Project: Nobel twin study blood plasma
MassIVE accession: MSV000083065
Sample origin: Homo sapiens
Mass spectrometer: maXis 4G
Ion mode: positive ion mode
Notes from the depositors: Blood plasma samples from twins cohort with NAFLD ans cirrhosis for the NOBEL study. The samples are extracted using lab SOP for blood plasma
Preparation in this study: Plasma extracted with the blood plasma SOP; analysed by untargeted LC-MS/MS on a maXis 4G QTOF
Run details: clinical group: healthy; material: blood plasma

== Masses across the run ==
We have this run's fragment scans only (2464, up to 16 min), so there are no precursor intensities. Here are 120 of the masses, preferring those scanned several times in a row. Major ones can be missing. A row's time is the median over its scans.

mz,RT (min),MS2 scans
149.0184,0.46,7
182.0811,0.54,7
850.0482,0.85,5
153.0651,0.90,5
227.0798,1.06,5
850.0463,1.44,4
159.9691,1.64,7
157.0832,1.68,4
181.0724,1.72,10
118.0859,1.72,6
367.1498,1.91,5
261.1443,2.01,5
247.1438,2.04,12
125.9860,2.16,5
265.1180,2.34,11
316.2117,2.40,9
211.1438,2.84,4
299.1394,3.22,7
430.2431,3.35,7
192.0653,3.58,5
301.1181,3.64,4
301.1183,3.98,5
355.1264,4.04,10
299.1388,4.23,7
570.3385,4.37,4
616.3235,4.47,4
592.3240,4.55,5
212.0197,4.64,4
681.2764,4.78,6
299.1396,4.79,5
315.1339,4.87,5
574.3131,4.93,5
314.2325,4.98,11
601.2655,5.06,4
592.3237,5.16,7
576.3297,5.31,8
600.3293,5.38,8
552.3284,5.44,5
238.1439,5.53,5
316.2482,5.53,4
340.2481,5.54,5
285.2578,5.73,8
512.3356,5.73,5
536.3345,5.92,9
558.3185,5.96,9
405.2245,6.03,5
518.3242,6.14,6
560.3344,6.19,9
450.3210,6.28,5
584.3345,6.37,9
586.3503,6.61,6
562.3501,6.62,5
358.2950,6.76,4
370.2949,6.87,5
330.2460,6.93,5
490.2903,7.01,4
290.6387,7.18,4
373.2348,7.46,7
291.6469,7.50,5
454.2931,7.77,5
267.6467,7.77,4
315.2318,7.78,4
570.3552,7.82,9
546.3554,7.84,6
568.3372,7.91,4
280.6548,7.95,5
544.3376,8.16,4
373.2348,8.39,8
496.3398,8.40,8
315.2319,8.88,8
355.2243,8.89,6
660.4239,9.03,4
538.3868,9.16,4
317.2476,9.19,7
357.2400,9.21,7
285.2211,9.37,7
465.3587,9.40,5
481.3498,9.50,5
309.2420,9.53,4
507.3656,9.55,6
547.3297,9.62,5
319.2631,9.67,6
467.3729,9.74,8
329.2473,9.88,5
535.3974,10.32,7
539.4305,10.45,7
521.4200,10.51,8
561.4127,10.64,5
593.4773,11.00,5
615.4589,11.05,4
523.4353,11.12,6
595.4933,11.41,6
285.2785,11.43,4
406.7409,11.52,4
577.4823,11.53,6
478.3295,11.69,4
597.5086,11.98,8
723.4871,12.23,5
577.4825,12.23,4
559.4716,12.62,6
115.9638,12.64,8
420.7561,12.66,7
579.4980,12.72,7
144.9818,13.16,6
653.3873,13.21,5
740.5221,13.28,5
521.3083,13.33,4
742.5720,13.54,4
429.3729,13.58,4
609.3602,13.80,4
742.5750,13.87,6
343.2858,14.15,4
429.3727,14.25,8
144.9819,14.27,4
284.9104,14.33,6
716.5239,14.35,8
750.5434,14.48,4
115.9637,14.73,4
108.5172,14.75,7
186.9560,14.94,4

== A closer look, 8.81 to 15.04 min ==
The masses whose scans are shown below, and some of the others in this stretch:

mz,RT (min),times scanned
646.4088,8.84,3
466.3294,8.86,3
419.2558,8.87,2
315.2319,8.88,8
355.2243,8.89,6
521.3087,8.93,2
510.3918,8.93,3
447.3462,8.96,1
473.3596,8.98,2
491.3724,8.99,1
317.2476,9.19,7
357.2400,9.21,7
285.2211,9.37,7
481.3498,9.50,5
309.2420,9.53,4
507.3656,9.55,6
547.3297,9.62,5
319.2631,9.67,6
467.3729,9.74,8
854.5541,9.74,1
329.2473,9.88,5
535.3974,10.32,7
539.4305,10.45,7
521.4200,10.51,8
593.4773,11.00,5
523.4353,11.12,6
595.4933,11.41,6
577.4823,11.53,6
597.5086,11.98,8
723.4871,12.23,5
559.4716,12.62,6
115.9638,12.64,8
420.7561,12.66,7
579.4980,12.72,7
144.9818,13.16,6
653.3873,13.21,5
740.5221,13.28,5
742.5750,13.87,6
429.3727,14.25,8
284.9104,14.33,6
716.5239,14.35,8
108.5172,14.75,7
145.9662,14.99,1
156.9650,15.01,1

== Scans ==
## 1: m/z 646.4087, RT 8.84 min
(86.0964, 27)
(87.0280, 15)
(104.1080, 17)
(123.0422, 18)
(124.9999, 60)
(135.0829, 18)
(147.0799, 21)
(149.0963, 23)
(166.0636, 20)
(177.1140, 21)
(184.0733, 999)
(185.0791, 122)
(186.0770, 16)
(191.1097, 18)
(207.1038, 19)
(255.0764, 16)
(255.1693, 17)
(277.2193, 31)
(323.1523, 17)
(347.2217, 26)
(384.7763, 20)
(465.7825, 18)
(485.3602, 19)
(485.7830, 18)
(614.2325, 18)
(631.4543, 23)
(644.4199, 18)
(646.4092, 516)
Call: Tentative composition C33H61NO9P+.
Fragment ions:
124.9999: C2H6O4P+
646.4092: precursor

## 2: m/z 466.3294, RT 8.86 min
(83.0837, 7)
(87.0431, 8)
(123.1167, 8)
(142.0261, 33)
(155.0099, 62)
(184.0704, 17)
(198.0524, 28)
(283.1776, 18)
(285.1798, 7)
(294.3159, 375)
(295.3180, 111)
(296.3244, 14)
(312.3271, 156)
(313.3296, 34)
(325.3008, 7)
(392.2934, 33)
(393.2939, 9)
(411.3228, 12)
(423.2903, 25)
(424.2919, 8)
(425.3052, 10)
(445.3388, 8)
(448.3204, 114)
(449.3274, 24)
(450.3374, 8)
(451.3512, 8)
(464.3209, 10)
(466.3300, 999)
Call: Ion formula C23H49NO6P+; adduct and structure open. A better scan would help confirm this.

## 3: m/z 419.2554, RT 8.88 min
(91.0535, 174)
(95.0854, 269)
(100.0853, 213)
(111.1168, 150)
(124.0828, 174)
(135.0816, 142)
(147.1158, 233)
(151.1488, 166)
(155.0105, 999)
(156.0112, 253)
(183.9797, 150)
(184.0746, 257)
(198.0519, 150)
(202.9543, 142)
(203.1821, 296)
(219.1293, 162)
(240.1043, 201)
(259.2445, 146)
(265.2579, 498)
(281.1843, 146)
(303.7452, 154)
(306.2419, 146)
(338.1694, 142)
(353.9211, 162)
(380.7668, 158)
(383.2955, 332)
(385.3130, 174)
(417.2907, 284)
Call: Ion C21H40O6P+, likely [M+H]+ of C21H39O6P; structure open.

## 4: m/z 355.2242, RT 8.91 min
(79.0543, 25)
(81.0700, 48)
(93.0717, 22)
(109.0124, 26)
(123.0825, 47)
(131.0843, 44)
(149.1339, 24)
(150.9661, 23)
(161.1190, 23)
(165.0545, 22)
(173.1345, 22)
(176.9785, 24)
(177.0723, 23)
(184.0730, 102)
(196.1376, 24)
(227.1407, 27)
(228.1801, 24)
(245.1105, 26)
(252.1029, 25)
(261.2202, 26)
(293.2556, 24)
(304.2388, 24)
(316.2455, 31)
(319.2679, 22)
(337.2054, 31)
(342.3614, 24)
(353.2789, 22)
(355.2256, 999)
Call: Fragments with one fitting formula: 81.0700 C6H9+, 79.0543 C6H7+.

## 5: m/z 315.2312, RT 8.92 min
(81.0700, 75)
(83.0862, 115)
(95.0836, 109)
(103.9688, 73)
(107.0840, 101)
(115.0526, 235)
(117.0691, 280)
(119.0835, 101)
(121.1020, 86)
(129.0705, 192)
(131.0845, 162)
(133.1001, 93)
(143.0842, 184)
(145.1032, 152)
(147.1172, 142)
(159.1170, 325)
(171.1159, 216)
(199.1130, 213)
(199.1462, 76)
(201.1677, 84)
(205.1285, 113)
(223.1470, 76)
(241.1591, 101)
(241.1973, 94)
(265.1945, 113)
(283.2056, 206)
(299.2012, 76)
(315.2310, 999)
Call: Ion formula C21H31O2+; adduct and structure open.

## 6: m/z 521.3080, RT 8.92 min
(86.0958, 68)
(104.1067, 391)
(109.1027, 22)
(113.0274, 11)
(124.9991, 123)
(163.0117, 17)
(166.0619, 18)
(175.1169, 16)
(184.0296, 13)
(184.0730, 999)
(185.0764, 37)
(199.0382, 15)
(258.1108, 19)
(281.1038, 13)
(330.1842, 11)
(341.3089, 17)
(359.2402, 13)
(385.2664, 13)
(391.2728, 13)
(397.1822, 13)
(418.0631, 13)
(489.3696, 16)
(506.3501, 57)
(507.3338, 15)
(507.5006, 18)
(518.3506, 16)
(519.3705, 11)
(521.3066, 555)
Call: Fragments with one fitting formula: 104.1067 C5H14NO+, 86.0958 C5H12N+.

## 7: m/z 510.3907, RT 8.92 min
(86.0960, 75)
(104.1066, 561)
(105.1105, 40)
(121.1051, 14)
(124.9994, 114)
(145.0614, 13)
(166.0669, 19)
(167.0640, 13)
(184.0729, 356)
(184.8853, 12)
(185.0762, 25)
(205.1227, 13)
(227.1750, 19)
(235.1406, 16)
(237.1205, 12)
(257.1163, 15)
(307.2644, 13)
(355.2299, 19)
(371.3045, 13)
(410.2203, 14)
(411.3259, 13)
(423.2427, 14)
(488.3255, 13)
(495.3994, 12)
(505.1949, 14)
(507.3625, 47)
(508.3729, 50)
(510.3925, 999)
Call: Probably LPC O-18:0, C26H56NO6P, as [M+H]+.
Fragment ions:
86.0960: C5H12N+
104.1066: C5H14NO+
124.9994: C2H6O4P+
510.3925: precursor

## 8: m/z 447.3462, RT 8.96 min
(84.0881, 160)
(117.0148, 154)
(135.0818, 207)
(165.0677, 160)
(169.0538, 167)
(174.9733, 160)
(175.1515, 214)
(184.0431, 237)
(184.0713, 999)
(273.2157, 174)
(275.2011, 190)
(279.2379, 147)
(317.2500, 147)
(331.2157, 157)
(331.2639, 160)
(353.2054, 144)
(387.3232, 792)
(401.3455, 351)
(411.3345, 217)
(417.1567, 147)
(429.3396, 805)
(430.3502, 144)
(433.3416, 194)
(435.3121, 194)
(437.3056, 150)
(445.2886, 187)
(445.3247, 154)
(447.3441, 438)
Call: Losses from the precursor: C2H4O2 to 387.3232.

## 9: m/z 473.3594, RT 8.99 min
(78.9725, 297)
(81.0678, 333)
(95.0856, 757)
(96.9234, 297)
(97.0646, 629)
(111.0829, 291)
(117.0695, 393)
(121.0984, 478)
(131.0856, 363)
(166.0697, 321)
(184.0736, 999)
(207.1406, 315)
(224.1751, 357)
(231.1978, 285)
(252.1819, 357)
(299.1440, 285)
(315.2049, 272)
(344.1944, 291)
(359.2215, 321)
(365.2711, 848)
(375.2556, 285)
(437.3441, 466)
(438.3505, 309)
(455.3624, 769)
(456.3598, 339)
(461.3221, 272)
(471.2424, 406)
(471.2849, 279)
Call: Fragments with one fitting formula: 131.0856 C10H11+, 117.0695 C9H9+, 97.0646 C6H9O+, 95.0856 C7H11+.

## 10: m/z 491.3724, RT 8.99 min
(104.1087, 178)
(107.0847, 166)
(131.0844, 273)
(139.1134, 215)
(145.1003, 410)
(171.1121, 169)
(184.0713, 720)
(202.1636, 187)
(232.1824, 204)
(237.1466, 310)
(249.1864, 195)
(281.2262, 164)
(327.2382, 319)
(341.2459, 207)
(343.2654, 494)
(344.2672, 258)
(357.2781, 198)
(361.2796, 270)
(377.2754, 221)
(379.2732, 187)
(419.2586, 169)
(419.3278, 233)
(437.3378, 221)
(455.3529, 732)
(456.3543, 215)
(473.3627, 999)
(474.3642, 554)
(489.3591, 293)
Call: Fragments with one fitting formula: 171.1121 C8H15N2O2+, 145.1003 C11H13+, 107.0847 C8H11+.

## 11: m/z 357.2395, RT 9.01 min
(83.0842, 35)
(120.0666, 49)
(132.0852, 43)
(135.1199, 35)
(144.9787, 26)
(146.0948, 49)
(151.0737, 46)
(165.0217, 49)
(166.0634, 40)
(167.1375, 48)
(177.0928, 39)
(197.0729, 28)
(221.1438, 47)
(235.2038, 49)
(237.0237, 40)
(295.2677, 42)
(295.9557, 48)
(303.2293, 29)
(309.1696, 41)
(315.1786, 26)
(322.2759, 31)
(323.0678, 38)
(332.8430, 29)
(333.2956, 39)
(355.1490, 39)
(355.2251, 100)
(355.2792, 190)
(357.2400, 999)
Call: Ion formula C21H32F3O+; adduct and structure open. A better scan would help confirm this.

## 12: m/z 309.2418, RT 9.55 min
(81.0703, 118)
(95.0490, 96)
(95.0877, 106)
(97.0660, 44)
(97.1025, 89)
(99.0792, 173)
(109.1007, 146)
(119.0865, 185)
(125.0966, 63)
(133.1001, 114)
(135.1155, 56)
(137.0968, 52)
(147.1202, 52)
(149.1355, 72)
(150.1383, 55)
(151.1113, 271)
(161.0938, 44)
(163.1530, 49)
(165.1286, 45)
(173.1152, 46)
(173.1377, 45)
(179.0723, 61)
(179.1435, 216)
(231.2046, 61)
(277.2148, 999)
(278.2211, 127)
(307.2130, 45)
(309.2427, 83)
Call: A weak lead: FA 18:3;O methyl ester, C19H32O3, [M+H]+.
Fragment ions:
81.0703: C6H9+
95.0490: C6H7O+
99.0792: C6H11O+
109.1007: C8H13+
125.0966: C8H13O+
133.1001: C10H13+
135.1155: C10H15+
151.1113: C10H15O+
277.2148: C18H29O2+
309.2427: precursor

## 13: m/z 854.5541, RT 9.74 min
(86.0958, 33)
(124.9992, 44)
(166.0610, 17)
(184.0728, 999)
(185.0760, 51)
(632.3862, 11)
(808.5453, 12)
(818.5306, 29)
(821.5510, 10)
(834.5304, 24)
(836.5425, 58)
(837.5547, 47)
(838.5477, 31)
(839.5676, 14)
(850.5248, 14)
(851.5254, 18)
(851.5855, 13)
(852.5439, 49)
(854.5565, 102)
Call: Tentative composition C46H81NO11P+.
Fragment ions:
124.9992: C2H6O4P+
836.5425: C46H79NO10P+
854.5565: precursor

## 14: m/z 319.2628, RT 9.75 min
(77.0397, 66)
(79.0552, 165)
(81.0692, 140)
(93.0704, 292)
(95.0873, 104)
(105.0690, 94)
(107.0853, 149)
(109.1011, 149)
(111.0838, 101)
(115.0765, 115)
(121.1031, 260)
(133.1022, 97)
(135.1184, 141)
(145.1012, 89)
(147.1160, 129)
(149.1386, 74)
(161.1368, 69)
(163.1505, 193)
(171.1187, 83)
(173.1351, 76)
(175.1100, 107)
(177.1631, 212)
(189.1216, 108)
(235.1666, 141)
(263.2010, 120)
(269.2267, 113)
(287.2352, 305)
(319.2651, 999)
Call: Losses from the precursor: CH4O to 287.2352. Fragments with one fitting formula: 147.1160 C11H15+, 109.1011 C8H13+, 107.0853 C8H11+, 81.0692 C6H9+.

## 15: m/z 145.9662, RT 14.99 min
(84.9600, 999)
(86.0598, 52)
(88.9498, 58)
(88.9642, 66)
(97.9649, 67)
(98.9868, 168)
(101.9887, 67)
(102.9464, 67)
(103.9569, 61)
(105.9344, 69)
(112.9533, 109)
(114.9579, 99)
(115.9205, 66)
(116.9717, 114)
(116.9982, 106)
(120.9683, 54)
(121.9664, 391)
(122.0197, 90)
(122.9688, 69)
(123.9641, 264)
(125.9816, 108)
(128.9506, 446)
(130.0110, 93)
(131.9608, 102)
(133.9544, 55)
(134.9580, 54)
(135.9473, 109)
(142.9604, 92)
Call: Likely inorganic or metal-containing ion.

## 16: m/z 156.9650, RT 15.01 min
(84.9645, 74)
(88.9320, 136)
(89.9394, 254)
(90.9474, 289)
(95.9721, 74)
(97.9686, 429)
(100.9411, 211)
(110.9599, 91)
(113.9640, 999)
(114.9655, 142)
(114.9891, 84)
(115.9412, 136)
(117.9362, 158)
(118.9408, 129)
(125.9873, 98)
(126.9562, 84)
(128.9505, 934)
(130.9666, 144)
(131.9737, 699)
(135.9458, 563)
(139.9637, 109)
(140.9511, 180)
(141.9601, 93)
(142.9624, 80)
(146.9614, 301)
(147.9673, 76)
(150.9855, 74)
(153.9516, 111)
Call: Likely inorganic or metal-containing ion.

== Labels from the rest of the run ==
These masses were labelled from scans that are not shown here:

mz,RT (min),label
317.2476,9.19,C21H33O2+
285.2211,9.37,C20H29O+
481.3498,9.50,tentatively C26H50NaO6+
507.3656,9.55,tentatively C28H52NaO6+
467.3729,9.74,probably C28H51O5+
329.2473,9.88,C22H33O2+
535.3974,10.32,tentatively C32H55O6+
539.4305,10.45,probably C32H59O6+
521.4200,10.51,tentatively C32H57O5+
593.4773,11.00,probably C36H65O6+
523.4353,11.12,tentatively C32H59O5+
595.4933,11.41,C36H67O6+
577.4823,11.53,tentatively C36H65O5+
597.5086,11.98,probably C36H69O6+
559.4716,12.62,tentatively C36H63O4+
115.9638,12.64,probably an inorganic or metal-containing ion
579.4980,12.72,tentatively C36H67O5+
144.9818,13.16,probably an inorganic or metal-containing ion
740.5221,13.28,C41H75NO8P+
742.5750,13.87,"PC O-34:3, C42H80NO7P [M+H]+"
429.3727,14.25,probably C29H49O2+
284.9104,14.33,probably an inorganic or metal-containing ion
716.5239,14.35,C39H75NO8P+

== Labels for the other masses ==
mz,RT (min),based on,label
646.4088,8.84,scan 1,tentatively C33H61NO9P+
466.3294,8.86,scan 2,probably C23H49NO6P+
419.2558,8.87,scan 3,probably C21H39O6P [M+H]+
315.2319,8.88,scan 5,probably C21H31O2+
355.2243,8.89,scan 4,unknown
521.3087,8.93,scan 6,unknown
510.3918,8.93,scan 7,"likely LPC O-18:0, C26H56NO6P [M+H]+"
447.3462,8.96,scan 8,unknown
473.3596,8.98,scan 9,unknown
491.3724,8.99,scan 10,unknown
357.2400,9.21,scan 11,probably C21H32F3O+
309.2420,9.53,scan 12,"tentatively FA 18:3;O methyl ester, C19H32O3 [M+H]+"
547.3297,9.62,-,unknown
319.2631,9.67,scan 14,unknown
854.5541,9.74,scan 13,tentatively C46H81NO11P+
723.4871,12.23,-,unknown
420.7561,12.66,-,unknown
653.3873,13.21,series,"likely a PEG-type polymer or detergent, in a series with steps of C2H4O"
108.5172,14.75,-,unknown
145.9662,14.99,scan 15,probably an inorganic or metal-containing ion
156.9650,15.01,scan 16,probably an inorganic or metal-containing ion